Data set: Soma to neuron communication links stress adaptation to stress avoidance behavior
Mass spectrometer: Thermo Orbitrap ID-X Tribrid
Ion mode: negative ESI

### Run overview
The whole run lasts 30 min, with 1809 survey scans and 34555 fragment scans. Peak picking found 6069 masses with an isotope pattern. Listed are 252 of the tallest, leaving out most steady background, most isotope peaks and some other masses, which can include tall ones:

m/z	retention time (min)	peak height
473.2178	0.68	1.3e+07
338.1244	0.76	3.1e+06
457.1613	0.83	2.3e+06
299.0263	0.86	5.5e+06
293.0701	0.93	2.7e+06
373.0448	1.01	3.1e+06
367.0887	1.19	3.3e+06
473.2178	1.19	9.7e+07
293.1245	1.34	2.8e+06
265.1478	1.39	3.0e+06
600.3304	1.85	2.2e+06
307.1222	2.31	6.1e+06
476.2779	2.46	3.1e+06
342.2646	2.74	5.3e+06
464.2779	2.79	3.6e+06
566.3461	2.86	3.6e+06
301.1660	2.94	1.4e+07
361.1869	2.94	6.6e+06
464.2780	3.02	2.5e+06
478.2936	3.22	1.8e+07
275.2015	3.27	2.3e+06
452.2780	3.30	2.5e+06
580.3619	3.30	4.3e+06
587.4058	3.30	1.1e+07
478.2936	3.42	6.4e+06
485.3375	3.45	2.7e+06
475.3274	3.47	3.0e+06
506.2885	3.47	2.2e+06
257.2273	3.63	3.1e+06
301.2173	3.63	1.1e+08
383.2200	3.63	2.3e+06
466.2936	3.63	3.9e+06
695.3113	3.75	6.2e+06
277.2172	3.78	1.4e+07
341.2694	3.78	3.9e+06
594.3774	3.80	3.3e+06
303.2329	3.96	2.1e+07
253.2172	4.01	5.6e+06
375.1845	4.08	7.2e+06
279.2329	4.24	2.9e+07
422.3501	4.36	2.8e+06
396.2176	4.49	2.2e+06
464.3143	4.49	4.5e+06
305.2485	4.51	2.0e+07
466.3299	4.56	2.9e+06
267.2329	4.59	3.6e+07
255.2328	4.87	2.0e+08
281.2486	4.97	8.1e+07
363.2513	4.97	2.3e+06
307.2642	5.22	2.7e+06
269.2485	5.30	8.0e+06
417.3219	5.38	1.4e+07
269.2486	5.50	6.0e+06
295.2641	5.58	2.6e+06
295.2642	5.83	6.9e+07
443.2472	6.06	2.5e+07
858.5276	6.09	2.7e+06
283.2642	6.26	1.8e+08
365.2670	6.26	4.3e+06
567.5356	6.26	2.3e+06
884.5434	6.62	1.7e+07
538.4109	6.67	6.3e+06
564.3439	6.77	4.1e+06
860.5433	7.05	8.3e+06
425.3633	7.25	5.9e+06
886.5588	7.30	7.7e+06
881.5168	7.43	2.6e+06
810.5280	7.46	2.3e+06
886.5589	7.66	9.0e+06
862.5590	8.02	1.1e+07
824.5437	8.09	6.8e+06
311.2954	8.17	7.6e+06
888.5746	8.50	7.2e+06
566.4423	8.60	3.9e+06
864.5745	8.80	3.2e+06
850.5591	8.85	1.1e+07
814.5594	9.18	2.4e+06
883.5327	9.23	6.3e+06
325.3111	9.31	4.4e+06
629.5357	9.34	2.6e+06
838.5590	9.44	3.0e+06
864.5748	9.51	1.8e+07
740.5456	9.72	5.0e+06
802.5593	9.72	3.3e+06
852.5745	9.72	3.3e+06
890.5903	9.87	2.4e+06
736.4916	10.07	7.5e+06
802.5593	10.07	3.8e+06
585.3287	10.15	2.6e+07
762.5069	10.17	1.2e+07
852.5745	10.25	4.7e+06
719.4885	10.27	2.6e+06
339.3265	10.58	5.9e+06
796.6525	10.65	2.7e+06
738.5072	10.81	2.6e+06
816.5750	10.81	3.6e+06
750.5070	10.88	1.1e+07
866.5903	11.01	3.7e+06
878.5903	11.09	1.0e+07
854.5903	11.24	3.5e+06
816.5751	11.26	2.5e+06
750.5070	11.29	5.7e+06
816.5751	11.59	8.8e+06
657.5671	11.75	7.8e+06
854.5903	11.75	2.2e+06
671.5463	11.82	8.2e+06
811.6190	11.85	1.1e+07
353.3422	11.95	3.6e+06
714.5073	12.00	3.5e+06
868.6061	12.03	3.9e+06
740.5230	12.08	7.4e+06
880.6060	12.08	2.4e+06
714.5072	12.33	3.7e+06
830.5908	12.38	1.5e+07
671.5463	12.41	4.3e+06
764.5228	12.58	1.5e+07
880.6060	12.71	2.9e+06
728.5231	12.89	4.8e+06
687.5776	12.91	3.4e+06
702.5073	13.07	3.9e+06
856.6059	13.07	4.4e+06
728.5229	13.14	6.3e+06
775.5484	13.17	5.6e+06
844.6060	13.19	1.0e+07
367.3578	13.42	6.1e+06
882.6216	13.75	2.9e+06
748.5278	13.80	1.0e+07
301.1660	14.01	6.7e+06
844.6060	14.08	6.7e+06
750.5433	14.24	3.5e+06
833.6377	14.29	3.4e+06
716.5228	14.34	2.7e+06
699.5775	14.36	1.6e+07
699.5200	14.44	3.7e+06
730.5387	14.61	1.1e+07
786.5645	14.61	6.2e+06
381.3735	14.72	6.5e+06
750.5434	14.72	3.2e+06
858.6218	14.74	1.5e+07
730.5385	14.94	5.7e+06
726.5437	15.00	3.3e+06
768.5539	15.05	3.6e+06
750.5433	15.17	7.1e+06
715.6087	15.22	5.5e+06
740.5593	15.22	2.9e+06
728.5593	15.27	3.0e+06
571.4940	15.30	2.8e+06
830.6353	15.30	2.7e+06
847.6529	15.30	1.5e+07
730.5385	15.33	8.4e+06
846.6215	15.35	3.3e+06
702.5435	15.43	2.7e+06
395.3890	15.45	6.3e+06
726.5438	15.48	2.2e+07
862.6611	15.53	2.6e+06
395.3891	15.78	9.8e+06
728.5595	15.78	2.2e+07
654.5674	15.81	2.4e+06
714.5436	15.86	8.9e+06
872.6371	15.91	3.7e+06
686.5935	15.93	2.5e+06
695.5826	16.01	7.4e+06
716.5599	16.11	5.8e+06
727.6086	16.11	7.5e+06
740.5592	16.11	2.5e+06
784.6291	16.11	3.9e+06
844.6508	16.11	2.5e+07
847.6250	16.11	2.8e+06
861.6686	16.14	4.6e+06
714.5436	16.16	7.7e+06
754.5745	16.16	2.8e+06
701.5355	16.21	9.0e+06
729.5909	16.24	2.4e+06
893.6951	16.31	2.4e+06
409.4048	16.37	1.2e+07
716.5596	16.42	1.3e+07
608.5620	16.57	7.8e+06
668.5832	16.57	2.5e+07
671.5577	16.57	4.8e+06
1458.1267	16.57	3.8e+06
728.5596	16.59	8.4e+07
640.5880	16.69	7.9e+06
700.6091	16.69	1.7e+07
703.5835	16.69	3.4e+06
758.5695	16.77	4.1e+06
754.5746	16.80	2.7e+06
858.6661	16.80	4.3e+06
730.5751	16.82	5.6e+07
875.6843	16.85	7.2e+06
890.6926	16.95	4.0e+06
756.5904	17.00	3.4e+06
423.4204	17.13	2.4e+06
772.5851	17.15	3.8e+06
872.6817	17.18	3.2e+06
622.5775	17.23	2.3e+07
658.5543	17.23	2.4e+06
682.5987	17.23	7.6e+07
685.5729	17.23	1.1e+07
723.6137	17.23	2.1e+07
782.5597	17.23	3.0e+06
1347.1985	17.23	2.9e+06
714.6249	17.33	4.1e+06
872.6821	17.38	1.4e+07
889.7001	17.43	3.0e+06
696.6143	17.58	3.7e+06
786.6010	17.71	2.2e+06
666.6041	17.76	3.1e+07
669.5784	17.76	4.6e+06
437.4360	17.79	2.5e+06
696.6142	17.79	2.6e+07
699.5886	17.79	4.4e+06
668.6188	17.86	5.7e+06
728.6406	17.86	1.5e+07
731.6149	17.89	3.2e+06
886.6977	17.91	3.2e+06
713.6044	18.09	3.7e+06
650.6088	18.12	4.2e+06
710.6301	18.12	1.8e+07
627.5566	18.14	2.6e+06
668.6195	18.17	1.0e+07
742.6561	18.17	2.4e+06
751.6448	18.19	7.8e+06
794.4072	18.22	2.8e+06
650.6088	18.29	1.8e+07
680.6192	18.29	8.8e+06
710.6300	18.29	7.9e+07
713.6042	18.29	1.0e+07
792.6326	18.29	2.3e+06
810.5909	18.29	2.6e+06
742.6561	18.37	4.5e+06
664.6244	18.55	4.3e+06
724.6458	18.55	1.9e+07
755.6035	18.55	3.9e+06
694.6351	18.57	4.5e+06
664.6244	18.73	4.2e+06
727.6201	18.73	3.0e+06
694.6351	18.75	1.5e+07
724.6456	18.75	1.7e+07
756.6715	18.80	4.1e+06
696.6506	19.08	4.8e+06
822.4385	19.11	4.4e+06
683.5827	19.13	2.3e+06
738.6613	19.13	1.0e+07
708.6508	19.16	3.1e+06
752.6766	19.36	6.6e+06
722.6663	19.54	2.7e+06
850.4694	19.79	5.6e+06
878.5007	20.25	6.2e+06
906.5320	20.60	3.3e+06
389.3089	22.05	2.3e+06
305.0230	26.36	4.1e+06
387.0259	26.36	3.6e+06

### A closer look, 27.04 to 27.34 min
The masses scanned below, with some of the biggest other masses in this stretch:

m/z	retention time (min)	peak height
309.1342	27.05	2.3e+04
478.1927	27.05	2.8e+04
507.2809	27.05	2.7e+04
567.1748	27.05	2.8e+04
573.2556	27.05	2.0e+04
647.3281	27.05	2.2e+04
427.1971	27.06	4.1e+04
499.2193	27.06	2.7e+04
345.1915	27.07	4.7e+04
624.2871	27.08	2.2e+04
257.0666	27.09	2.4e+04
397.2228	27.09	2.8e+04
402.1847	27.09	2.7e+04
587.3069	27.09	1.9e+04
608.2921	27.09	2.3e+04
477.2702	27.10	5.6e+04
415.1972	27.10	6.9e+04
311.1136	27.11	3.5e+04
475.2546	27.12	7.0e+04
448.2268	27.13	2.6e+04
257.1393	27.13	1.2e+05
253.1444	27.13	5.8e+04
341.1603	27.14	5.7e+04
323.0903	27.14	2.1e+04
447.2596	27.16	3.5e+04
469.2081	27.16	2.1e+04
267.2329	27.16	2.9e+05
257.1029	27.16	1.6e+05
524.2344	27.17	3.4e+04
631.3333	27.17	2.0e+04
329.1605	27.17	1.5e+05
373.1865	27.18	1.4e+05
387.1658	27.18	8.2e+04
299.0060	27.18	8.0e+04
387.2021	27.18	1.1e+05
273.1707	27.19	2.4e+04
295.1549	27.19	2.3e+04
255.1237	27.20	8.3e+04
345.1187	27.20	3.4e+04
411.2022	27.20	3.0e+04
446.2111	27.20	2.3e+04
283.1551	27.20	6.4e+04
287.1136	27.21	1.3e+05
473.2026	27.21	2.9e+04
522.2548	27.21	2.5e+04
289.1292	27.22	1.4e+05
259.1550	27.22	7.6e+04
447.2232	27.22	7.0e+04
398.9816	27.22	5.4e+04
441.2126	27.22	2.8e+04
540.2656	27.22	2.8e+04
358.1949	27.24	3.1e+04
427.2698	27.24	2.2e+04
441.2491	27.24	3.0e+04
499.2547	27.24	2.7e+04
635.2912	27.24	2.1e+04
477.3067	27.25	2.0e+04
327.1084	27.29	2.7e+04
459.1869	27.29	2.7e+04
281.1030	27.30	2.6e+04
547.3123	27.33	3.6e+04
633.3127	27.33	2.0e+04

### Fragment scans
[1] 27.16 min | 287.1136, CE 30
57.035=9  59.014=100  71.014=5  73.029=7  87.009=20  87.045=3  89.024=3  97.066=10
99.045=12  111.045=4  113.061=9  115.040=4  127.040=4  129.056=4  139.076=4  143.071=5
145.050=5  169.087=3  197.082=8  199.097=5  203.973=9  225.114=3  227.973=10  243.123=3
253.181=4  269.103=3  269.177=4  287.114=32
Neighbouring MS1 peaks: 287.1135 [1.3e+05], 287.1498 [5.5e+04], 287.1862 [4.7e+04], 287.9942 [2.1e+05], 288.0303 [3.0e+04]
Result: Ion formula probably C13H19O7-. Estimated probability 0.88.
Assigned peaks:
  287.114 C13H19O7- (precursor)
  199.097 C10H15O4- (loss of C3H4O3)
  197.082 C10H13O4- (loss of C3H6O3)
  145.050 C6H9O4-
  143.071 C7H11O3-
  113.061 C6H9O2-
  99.045 C5H7O2-
  97.066 C6H9O-
  87.009 C3H3O3-
  73.029 C3H5O2-
  71.014 C3H3O2-
  59.014 C2H3O2-
  57.035 C3H5O-

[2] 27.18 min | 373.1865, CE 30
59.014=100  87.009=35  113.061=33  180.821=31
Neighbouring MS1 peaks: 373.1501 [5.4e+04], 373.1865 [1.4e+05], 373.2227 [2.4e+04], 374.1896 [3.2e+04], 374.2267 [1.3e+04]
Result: Ion formula probably C18H29O8-. Estimated probability 0.87.
Assigned peaks:
  113.061 C6H9O2-
  87.009 C3H3O3-
  59.014 C2H3O2-

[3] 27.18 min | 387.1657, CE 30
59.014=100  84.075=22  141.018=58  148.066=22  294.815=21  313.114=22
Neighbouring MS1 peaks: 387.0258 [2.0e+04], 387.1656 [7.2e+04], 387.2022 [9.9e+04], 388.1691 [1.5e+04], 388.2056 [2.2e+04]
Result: Ion formula probably C18H27O9-. This scan alone may not settle the call. Much of the strong signal is not assigned to this ion. The spectrum may be mixed.

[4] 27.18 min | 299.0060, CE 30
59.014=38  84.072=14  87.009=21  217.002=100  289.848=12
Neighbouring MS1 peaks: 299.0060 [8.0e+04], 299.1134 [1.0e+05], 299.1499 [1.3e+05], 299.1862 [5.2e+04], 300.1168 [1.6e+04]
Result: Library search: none. Formula: undetermined. The spectrum may be mixed.

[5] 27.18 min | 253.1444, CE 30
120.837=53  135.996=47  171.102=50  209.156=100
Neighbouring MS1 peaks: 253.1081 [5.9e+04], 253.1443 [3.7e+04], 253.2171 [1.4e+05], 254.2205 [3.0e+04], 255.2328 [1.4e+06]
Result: Likely formula C14H22O4 ([M-H]-, ion C14H21O4-). Estimated probability 0.75. The spectrum may be mixed.
Assigned peaks:
  209.156 C13H21O2- (loss of CO2)
  171.102 C9H15O3- (loss of C5H6O)
Ranked candidates for C14H22O4 [M-H]-:
  C=C1C(=O)OC(CCCCCCCC)C1C(=O)O 0.26
  4-methyl-2-octyl-5-oxo-2H-furan-3-carboxylic acid, CCCCCCCCC1OC(=O)C(C)=C1C(=O)O 0.05
  not listed 0.69

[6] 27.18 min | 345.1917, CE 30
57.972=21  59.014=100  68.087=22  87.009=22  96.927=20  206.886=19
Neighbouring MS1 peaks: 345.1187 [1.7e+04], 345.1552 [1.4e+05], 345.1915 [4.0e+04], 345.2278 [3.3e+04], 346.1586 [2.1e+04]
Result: Ion formula probably C17H29O7-. Estimated probability 0.53. The spectrum may be mixed.
Assigned peaks:
  87.009 C3H3O3-
  59.014 C2H3O2-

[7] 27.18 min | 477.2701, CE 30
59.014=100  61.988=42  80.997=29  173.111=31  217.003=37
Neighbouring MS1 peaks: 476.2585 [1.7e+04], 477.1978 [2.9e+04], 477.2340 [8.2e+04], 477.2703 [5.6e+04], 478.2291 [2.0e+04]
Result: Ion formula probably C23H41O10-. This ion alone may not settle the call. Estimated probability 0.70. The spectrum may be mixed.
Assigned peaks:
  80.997 C4HO2-
  59.014 C2H3O2-

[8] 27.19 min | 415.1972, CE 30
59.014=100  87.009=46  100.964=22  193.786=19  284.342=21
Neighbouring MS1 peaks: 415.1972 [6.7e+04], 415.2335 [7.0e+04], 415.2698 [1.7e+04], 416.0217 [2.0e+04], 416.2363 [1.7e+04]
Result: Composition C20H31O9-; not identified further. This scan alone may not settle the call. Estimated probability 0.96. The spectrum may be mixed.
Assigned peaks:
  87.009 C3H3O3-
  59.014 C2H3O2-

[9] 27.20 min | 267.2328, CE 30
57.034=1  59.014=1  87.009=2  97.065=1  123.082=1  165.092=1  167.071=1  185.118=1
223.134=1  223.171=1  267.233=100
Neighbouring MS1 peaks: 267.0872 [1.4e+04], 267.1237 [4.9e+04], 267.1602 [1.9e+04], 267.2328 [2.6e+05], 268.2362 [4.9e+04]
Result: Likely formula C17H32O2 ([M-H]-, ion C17H31O2-).

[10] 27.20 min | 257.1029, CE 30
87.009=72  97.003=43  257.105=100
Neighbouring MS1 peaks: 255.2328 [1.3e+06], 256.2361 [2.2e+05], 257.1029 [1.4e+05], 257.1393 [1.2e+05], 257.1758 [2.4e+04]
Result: Composition C12H17O6-; not identified further. This scan alone may not settle the call. Estimated probability 0.95. The spectrum may be mixed.
Assigned peaks:
  257.105 C12H17O6- (precursor)
  87.009 C3H3O3-

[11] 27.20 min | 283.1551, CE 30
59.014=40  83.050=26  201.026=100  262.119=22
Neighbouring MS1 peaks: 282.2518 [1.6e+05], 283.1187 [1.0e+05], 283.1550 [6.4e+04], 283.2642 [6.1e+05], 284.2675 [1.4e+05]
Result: Ion formula probably C15H23O5-. This scan alone may not settle the call. The spectrum may be mixed.

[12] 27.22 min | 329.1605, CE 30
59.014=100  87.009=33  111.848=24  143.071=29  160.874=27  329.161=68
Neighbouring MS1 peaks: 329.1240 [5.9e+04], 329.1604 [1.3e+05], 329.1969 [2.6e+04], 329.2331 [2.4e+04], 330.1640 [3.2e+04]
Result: Ion formula probably C16H25O7-. Estimated probability 0.64.
Assigned peaks:
  329.161 C16H25O7- (precursor)
  143.071 C7H11O3-
  87.009 C3H3O3-
  59.014 C2H3O2-

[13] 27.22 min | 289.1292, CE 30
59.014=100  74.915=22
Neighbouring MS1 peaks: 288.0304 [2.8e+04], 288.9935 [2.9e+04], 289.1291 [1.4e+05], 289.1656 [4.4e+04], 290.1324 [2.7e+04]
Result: Composition C13H21O7-; not identified further. This scan alone may not settle the call. Estimated probability 0.96.
Assigned peaks:
  59.014 C2H3O2-

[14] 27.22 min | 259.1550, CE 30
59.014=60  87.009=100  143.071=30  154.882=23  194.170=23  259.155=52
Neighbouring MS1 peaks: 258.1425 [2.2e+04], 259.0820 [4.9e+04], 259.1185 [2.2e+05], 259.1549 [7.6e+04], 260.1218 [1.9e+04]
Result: Ion formula probably C13H23O5-. Estimated probability 0.89. The spectrum may be mixed.
Assigned peaks:
  259.155 C13H23O5- (precursor)
  143.071 C7H11O3-
  87.009 C3H3O3-
  59.014 C2H3O2-

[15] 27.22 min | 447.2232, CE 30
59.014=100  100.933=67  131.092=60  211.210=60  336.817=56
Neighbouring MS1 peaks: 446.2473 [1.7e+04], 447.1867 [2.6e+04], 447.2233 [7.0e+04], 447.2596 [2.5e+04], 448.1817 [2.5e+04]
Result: Ion formula probably C21H35O10-. This scan alone may not settle the call. Much of the strong signal is not assigned to this ion. The spectrum may be mixed.

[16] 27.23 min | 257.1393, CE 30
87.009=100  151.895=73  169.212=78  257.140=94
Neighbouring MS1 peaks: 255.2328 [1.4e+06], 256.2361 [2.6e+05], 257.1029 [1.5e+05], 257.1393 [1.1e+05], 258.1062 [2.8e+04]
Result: Composition C13H21O5-; not identified further. This scan alone may not settle the call. The spectrum may be mixed.

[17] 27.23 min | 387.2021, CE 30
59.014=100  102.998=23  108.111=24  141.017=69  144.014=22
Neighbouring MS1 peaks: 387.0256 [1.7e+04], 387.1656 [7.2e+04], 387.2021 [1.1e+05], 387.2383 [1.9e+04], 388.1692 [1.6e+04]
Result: Composition C19H31O8-; not identified further. This scan alone may not settle the call. Much of the strong signal is not assigned to this ion. The spectrum may be mixed.

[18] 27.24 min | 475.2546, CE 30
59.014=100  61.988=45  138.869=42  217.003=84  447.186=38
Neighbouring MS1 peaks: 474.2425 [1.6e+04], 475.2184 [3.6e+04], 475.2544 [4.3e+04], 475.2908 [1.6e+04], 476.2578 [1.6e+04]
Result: Ion formula probably C23H39O10-. This ion alone may not settle the call. Much of the strong signal is not assigned to this ion. The spectrum may be mixed.

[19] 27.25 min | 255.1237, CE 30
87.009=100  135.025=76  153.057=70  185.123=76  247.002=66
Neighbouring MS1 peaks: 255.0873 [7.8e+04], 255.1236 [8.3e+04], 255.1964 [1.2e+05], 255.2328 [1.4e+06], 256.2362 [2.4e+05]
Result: Ion formula probably C13H19O5-. This scan alone may not settle the call. The spectrum may be mixed.

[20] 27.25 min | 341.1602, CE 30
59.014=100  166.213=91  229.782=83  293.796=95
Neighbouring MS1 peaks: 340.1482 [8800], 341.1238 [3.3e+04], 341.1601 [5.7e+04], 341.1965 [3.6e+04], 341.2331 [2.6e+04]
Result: Composition C17H25O7-; not identified further. This scan alone may not settle the call. Much of the strong signal is not assigned to this ion. The spectrum may be mixed.

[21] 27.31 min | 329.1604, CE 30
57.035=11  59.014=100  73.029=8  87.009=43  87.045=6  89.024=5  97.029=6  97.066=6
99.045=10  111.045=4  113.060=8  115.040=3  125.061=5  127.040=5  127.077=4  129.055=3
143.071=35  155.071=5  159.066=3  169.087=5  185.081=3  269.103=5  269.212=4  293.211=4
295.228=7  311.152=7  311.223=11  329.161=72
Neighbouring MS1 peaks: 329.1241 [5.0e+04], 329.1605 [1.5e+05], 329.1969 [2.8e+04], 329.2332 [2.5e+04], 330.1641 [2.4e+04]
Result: Composition C16H25O7-; not identified further. Estimated probability 0.98.
Assigned peaks:
  329.161 C16H25O7- (precursor)
  269.103 C13H17O6- (loss of C3H8O)
  169.087 C9H13O3-
  155.071 C8H11O3-
  143.071 C7H11O3-
  127.077 C7H11O2-
  127.040 C6H7O3-
  125.061 C7H9O2-
  113.060 C6H9O2-
  99.045 C5H7O2-
  97.066 C6H9O-
  97.029 C5H5O2-
  89.024 C3H5O3-
  87.045 C4H7O2-
  87.009 C3H3O3-
  73.029 C3H5O2-
  59.014 C2H3O2-
  57.035 C3H5O-

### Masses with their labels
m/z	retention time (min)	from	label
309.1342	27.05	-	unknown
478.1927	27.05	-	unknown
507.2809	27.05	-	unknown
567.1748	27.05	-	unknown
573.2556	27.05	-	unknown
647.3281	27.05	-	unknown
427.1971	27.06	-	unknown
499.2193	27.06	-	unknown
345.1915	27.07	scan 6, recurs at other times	tentatively C17H29O7- (the spectrum may be mixed) (perhaps background, or a peak's tail)
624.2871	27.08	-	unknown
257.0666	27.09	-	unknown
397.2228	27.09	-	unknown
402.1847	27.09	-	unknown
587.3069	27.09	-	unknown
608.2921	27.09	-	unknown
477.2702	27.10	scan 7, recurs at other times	tentatively C23H41O10- (the spectrum may be mixed) (perhaps background, or a peak's tail)
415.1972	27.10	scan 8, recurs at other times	probably C20H31O9- (the spectrum may be mixed) (perhaps background, or a peak's tail)
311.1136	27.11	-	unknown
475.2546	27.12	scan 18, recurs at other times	tentatively C23H39O10- (the spectrum may be mixed) (perhaps background, or a peak's tail)
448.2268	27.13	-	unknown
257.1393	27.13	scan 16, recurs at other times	probably C13H21O5- (the spectrum may be mixed) (perhaps background, or a peak's tail)
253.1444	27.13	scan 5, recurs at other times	probably C14H22O4 [M-H]- (the spectrum may be mixed) (perhaps background, or a peak's tail)
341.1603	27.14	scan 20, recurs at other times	probably C17H25O7- (the spectrum may be mixed) (perhaps background, or a peak's tail)
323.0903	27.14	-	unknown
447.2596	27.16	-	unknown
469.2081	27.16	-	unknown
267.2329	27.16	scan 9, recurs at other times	probably C17H32O2 [M-H]- (perhaps background, or a peak's tail)
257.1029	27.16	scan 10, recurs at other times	probably C12H17O6- (the spectrum may be mixed) (perhaps background, or a peak's tail)
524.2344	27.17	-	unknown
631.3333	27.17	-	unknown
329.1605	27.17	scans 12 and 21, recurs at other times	tentatively C16H25O7- (perhaps background, or a peak's tail)
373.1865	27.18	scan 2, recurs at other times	tentatively C18H29O8- (perhaps background, or a peak's tail)
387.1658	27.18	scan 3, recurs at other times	tentatively C18H27O9- (the spectrum may be mixed) (perhaps background, or a peak's tail)
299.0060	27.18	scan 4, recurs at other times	unknown (perhaps background, or a peak's tail)
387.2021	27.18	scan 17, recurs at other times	probably C19H31O8- (the spectrum may be mixed) (perhaps background, or a peak's tail)
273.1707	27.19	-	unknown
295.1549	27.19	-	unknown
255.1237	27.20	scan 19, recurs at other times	tentatively C13H19O5- (the spectrum may be mixed) (perhaps background, or a peak's tail)
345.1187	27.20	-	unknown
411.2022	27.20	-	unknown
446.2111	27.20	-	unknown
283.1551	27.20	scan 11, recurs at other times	tentatively C15H23O5- (the spectrum may be mixed) (perhaps background, or a peak's tail)
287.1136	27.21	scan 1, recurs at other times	tentatively C13H19O7- (perhaps background, or a peak's tail)
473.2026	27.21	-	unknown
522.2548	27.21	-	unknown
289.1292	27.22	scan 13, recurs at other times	probably C13H21O7- (perhaps background, or a peak's tail)
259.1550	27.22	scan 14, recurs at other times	tentatively C13H23O5- (the spectrum may be mixed) (perhaps background, or a peak's tail)
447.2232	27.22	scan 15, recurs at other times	tentatively C21H35O10- (the spectrum may be mixed) (perhaps background, or a peak's tail)
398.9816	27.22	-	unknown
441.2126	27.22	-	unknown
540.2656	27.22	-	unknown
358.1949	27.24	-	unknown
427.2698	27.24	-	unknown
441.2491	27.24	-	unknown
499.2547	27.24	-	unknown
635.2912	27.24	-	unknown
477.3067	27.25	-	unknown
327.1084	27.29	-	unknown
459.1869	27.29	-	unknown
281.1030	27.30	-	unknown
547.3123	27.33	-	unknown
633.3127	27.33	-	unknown